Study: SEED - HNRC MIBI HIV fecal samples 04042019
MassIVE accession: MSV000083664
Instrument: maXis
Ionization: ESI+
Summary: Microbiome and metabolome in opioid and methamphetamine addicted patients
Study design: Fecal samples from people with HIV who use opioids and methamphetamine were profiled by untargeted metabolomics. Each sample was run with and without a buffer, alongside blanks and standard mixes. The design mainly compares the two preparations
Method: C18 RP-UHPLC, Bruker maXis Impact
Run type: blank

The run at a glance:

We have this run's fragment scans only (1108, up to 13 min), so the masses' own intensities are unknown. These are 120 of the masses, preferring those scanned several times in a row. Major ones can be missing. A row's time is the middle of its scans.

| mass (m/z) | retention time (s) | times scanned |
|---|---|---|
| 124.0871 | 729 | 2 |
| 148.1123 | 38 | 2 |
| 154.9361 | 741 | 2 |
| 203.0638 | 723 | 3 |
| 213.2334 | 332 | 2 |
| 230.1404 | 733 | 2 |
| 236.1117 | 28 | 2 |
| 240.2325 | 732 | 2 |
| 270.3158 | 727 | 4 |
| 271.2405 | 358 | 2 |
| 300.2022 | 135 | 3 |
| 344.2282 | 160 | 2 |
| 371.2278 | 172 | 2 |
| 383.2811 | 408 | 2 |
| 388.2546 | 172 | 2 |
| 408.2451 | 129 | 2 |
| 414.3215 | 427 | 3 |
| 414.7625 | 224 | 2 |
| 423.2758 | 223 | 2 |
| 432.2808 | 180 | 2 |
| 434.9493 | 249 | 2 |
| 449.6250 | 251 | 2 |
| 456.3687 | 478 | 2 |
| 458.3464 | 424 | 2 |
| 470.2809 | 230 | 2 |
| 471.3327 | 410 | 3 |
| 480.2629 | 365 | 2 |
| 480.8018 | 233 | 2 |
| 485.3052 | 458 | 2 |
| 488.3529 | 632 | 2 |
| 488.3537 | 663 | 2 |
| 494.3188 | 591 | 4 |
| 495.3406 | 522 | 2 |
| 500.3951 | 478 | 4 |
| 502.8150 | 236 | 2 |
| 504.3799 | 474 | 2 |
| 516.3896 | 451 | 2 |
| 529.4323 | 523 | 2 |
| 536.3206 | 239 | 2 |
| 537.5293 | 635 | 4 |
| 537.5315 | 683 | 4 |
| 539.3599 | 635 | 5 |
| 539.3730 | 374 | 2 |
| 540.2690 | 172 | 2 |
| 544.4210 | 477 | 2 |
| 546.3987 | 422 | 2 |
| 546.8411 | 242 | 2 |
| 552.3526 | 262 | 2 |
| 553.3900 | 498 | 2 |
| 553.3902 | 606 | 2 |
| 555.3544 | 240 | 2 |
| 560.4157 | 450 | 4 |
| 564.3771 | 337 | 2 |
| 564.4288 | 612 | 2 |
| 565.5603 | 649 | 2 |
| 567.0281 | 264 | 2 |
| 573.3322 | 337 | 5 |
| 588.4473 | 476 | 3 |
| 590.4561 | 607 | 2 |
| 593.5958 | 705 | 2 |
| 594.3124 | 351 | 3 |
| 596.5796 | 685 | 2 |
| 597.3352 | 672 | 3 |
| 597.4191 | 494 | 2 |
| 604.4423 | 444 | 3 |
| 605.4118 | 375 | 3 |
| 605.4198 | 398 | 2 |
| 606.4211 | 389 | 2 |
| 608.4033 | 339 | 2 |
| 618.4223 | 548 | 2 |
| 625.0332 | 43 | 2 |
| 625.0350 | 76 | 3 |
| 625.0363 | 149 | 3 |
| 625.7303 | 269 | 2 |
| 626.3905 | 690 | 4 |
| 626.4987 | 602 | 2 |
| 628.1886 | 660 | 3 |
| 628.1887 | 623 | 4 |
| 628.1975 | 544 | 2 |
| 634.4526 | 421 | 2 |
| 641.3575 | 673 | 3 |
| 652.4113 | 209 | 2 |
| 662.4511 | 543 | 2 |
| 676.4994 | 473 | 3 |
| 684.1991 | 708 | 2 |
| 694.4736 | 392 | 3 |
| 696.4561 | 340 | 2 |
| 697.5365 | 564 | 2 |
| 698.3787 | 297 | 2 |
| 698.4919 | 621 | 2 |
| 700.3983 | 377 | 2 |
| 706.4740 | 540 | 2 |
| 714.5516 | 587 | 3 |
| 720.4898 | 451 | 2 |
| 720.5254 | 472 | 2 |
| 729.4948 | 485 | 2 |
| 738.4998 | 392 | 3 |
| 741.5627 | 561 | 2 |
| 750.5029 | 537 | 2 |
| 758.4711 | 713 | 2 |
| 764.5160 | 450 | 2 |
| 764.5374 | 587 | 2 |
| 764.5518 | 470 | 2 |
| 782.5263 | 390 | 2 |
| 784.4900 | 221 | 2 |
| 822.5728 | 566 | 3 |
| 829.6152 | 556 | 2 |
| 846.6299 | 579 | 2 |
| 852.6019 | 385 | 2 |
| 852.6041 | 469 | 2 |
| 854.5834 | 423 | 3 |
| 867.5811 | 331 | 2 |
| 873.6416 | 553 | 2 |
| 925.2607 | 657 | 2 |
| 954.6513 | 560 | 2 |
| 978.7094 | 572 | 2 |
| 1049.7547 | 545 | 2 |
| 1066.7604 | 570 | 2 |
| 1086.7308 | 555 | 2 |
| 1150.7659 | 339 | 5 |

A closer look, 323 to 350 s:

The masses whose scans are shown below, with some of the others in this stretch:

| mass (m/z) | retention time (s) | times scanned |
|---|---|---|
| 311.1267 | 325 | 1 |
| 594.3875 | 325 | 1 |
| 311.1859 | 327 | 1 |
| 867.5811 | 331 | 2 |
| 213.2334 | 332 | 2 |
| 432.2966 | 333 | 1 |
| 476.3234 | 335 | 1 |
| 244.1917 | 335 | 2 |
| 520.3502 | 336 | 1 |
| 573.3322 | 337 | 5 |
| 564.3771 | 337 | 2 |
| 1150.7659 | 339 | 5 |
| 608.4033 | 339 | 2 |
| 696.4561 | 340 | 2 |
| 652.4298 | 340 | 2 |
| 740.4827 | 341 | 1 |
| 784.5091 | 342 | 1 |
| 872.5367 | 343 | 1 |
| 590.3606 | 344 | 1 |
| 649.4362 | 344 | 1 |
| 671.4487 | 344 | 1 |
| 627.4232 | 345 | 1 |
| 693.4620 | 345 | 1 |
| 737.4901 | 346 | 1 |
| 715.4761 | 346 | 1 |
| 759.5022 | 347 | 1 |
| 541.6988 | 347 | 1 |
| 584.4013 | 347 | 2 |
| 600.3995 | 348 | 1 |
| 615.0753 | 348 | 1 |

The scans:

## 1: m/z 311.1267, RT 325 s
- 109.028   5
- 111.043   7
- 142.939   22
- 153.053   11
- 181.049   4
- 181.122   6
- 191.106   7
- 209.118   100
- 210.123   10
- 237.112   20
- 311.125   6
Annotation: Ion formula probably C19H19O4+. The call may need more than this one scan.

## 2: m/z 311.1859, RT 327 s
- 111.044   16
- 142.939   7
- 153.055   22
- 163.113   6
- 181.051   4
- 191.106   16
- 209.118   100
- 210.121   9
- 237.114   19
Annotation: Ion C17H27O5+, likely [M+H]+ of C17H26O5; structure open.
Assigned peaks: 237.114 = C13H17O4+ | 209.118 = C12H17O3+ | 191.106 = C12H15O2+ | 181.051 = C9H9O4+ | 163.113 = C11H15O+ | 153.055 = C8H9O3+ | 111.044 = C6H7O2+

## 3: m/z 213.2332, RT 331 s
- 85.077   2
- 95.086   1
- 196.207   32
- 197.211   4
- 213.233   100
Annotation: Ion C13H29N2+, likely [M+H]+ of C13H28N2; structure open.
Assigned peaks: 213.233 = C13H29N2+ precursor | 196.207 = C13H26N+ | 95.086 = C7H11+ | 85.077 = C4H9N2+

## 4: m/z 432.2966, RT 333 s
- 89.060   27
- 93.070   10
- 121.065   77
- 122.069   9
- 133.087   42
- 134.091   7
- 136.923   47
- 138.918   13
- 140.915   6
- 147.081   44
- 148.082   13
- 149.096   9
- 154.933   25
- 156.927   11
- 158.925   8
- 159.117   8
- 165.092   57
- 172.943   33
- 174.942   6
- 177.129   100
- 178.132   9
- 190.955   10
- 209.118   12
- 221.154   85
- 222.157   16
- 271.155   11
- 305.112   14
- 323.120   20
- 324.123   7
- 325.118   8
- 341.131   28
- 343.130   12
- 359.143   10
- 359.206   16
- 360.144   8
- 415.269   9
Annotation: Ion C22H42NO7+, likely [M+NH4]+ of C22H38O7; structure open. A better scan would help confirm this.
Assigned peaks: 415.269 = C22H39O7+ | 359.206 = C18H31O7+ | 271.155 = C14H23O5+ | 209.118 = C12H17O3+ | 177.129 = C12H17O+ | 159.117 = C12H15+ | 149.096 = C10H13O+ | 121.065 = C8H9O+ | 93.070 = C7H9+ | 89.060 = C4H9O2+
Candidates for C22H38O7 [M+NH4]+, with the chance of each: CC(C)(C)c1ccc(OCCOCCOCCOCCOCCOCCO)cc1 (in silico): 0.11 | not listed: 0.89

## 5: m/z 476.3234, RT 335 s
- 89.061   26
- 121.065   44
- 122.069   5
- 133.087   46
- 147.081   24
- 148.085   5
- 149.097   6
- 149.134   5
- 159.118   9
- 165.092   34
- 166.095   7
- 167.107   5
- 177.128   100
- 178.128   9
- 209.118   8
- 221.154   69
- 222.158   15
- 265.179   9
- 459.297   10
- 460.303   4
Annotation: Ion C24H46NO8+, likely [M+NH4]+ of C24H42O8; structure open. Class: Benzene and substituted derivatives.
Assigned peaks: 459.297 = C24H43O8+ | 209.118 = C12H17O3+ | 177.128 = C12H17O+ | 167.107 = C10H15O2+ | 159.118 = C12H15+ | 149.134 = C11H17+ | 149.097 = C10H13O+ | 121.065 = C8H9O+ | 89.061 = C4H9O2+
Candidates for C24H42O8 [M+NH4]+, with the chance of each: CC(C)(C)c1ccc(OCCOCCOCCOCCOCCOCCOCCO)cc1 (in silico): 0.20 | not listed: 0.80

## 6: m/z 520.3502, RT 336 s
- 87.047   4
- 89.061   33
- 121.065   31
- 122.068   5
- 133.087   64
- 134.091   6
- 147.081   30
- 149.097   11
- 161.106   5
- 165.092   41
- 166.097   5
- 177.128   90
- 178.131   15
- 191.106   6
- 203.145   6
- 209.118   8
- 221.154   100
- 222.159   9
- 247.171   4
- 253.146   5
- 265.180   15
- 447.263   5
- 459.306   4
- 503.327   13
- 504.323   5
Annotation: Ion C26H50NO9+, likely [M+NH4]+ of C26H46O9; structure open.
Assigned peaks: 503.327 = C26H47O9+ | 447.263 = C22H39O9+ | 265.180 = C16H25O3+ | 247.171 = C16H23O2+ | 209.118 = C12H17O3+ | 203.145 = C14H19O+ | 191.106 = C12H15O2+ | 177.128 = C12H17O+ | 149.097 = C10H13O+ | 121.065 = C8H9O+ | 89.061 = C4H9O2+
Candidates for C26H46O9 [M+NH4]+, with the chance of each: CC(C)(C)c1ccc(OCCOCCOCCOCCOCCOCCOCCOCCO)cc1 (in silico): 0.13 | not listed: 0.87

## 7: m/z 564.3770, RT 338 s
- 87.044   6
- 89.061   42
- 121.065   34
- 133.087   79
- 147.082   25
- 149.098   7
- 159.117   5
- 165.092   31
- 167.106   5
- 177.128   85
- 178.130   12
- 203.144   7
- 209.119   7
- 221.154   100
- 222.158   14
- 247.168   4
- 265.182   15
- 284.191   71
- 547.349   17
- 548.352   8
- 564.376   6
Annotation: Ion C28H54NO10+, likely [M+NH4]+ of C28H50O10; structure open. Class: Benzene and substituted derivatives.
Assigned peaks: 564.376 = C28H54NO10+ precursor | 547.349 = C28H51O10+ | 265.182 = C16H25O3+ | 247.168 = C16H23O2+ | 209.119 = C12H17O3+ | 203.144 = C14H19O+ | 177.128 = C12H17O+ | 167.106 = C10H15O2+ | 159.117 = C12H15+ | 121.065 = C8H9O+ | 89.061 = C4H9O2+ | 87.044 = C4H7O2+
Candidates for C28H50O10 [M+NH4]+, with the chance of each: CC(C)(C)c1ccc(OCCOCCOCCOCCOCCOCCOCCOCCOCCO)cc1 (in silico): 0.19 | not listed: 0.81

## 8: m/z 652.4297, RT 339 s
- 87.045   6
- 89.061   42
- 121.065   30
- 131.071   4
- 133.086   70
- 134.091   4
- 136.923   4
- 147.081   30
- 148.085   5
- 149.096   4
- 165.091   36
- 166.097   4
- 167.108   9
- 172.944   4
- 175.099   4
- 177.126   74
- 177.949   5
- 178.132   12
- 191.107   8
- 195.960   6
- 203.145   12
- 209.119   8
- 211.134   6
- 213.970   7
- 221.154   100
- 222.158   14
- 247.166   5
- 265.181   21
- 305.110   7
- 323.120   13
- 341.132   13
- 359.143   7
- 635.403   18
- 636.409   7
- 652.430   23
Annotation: Ion C32H62NO12+, likely [M+NH4]+ of C32H58O12; structure open. Class: Benzene and substituted derivatives.
Assigned peaks: 652.430 = C32H62NO12+ precursor | 635.403 = C32H59O12+ | 305.110 = C9H21O11+ | 265.181 = C16H25O3+ | 211.134 = C12H19O3+ | 209.119 = C12H17O3+ | 203.145 = C14H19O+ | 191.107 = C12H15O2+ | 167.108 = C10H15O2+ | 149.096 = C10H13O+ | 121.065 = C8H9O+ | 89.061 = C4H9O2+ | 87.045 = C4H7O2+
Candidates for C32H58O12 [M+NH4]+, with the chance of each: CC(C)(C)c1ccc(OCCOCCOCCOCCOCCOCCOCCOCCOCCOCCOCCO)cc1 (in silico): 0.22 | not listed: 0.78

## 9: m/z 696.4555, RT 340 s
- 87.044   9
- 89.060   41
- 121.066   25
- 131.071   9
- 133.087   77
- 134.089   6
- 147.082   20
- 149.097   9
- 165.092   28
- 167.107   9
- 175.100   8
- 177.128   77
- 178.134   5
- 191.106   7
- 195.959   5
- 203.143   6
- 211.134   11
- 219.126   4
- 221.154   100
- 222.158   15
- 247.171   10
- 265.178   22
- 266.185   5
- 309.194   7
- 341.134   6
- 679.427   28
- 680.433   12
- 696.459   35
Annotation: Ion C34H66NO13+, likely [M+NH4]+ of C34H62O13; structure open. Class: Benzene and substituted derivatives.
Assigned peaks: 696.459 = C34H66NO13+ precursor | 679.427 = C34H63O13+ | 265.178 = C16H25O3+ | 247.171 = C16H23O2+ | 211.134 = C12H19O3+ | 203.143 = C14H19O+ | 191.106 = C12H15O2+ | 177.128 = C12H17O+ | 167.107 = C10H15O2+ | 149.097 = C10H13O+ | 121.066 = C8H9O+ | 89.060 = C4H9O2+ | 87.044 = C4H7O2+
Candidates for C34H62O13 [M+NH4]+, with the chance of each: CC(C)(C)c1ccc(OCCOCCOCCOCCOCCOCCOCCOCCOCCOCCOCCOCCO)cc1 (in silico): 0.20 | Cc1ccc(C(C)C)c(OCCOCCOCCOCCOCCOCCOCCOCCOCCOCCOCCOCCO)c1: 0.06 | not listed: 0.74

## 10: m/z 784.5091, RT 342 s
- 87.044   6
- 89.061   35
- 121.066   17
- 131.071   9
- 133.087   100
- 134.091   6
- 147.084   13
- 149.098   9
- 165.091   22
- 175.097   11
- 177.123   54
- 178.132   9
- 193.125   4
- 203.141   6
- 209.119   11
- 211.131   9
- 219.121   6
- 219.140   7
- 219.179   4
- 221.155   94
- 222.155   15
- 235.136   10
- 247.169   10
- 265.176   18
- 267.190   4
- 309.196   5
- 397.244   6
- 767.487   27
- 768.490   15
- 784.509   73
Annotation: Mass differences fit NH3 to 767.487. Fragments with one fitting formula: 149.098 C10H13O+, 89.061 C4H9O2+, 87.044 C4H7O2+.

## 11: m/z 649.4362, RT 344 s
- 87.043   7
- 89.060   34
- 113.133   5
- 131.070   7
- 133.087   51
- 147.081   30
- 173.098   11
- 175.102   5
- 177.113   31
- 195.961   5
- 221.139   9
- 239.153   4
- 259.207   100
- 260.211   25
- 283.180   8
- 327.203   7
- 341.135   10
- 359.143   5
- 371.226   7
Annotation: Fragments with one fitting formula: 113.133 C8H17+, 89.060 C4H9O2+.

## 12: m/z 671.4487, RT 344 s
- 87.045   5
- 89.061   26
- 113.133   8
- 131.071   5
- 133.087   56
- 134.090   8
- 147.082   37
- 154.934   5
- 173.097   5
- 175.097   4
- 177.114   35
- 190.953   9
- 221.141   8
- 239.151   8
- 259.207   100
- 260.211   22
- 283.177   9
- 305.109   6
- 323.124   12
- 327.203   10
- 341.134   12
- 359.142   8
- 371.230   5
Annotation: Fragments with one fitting formula: 113.133 C8H17+, 89.061 C4H9O2+.

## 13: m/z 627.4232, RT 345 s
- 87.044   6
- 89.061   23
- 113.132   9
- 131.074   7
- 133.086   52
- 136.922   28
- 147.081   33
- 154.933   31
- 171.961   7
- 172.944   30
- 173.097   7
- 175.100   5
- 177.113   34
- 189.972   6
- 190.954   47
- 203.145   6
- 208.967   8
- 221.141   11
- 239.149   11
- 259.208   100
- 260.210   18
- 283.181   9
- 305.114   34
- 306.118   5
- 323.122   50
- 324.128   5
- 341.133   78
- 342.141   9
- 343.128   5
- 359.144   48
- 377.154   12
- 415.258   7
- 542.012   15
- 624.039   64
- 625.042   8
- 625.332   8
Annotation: Fragments with one fitting formula: 113.132 C8H17+, 89.061 C4H9O2+, 87.044 C4H7O2+.

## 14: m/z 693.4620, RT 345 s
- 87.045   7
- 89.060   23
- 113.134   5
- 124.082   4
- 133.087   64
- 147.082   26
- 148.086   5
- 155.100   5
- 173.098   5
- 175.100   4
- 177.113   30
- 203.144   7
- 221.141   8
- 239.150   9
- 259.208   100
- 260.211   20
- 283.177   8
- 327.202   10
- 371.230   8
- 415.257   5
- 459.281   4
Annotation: Fragments with one fitting formula: 89.060 C4H9O2+, 87.045 C4H7O2+.

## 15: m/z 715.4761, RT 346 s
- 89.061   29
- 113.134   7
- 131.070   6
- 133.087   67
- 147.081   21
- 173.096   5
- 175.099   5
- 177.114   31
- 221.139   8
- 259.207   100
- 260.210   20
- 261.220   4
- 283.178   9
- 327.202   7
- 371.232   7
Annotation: Ion formula probably C37H67N2O11+. Another ion of the same compound would help confirm this.
Assigned peaks: 371.232 = C22H31N2O3+ | 327.202 = C14H31O8+ | 261.220 = C13H29N2O3+ | 259.207 = C18H27O+ | 173.096 = C12H13O+ | 113.134 = C8H17+

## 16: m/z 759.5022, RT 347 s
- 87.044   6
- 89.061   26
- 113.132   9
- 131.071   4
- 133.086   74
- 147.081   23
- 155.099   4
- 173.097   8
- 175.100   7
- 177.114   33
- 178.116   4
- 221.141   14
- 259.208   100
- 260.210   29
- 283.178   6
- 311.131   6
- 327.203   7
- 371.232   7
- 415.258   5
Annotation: Fragments with one fitting formula: 113.132 C8H17+, 89.061 C4H9O2+, 87.044 C4H7O2+.

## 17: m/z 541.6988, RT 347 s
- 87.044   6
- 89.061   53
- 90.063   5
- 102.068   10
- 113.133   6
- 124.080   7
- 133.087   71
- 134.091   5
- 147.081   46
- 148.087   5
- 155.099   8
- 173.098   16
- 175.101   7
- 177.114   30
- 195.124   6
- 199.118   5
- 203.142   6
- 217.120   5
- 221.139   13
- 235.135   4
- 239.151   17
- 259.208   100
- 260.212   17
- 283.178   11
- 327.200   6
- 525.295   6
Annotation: Fragments with one fitting formula: 113.133 C8H17+, 89.061 C4H9O2+, 87.044 C4H7O2+.

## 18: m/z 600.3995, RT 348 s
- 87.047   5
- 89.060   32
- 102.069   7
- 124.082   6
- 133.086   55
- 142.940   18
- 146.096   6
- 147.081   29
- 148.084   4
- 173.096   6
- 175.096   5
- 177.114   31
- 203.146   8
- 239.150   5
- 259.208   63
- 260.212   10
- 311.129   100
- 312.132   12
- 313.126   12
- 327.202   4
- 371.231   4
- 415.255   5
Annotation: Ion formula probably C34H54N3O6+.
Assigned peaks: 313.126 = C22H17O2+ | 311.129 = C19H19O4+ | 259.208 = C18H27O+ | 239.150 = C10H23O6+ | 173.096 = C12H13O+ | 146.096 = C10H12N+

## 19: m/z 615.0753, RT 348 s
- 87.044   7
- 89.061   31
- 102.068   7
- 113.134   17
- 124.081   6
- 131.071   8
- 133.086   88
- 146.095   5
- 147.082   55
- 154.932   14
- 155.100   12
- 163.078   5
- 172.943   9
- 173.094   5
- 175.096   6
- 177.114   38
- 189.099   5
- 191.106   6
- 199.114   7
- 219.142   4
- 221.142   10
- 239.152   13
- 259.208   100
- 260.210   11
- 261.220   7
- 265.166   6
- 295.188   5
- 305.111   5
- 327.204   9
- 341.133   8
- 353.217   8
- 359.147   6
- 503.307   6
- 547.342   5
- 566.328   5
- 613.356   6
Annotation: Fragments with one fitting formula: 113.134 C8H17+, 89.061 C4H9O2+, 87.044 C4H7O2+.

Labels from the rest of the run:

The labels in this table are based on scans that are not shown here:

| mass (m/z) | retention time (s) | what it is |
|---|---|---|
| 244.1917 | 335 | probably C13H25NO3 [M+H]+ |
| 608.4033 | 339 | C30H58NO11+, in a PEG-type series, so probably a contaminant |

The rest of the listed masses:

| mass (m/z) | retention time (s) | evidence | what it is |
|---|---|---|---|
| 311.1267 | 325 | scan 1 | tentatively C19H19O4+ |
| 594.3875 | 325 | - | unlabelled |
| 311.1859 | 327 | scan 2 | probably C17H26O5 [M+H]+ |
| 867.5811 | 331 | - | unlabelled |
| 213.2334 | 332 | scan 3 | probably C13H28N2 [M+H]+ |
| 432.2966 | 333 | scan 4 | probably C22H38O7 [M+NH4]+, in a PEG-type series, so probably a contaminant |
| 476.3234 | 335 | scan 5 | probably C24H42O8 [M+NH4]+, in a PEG-type series, so probably a contaminant |
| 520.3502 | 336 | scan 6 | probably C26H46O9 [M+NH4]+, in a PEG-type series, so probably a contaminant |
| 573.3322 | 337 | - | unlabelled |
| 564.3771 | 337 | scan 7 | probably C28H50O10 [M+NH4]+, in a PEG-type series, so probably a contaminant |
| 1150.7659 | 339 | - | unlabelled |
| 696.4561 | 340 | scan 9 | probably C34H62O13 [M+NH4]+, in a PEG-type series, so probably a contaminant |
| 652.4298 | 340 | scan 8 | probably C32H58O12 [M+NH4]+, in a PEG-type series, so probably a contaminant |
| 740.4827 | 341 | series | likely a PEG-type polymer or detergent, in a series with steps of C2H4O |
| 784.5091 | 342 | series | likely a PEG-type polymer or detergent, in a series with steps of C2H4O |
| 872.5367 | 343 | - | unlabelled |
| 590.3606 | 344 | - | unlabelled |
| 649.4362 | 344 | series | likely a PEG-type polymer or detergent, in a series with steps of C2H4O |
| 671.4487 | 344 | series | likely a PEG-type polymer or detergent, in a series with steps of C2H4O |
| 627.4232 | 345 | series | likely a PEG-type polymer or detergent, in a series with steps of C2H4O |
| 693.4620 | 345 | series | likely a PEG-type polymer or detergent, in a series with steps of C2H4O |
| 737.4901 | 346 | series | likely a PEG-type polymer or detergent, in a series with steps of C2H4O |
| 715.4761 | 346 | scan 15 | tentatively C37H67N2O11+ |
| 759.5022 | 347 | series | likely a PEG-type polymer or detergent, in a series with steps of C2H4O |
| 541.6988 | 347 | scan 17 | unlabelled |
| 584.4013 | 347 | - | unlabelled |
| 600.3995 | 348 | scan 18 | tentatively C34H54N3O6+ |
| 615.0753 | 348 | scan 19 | unlabelled |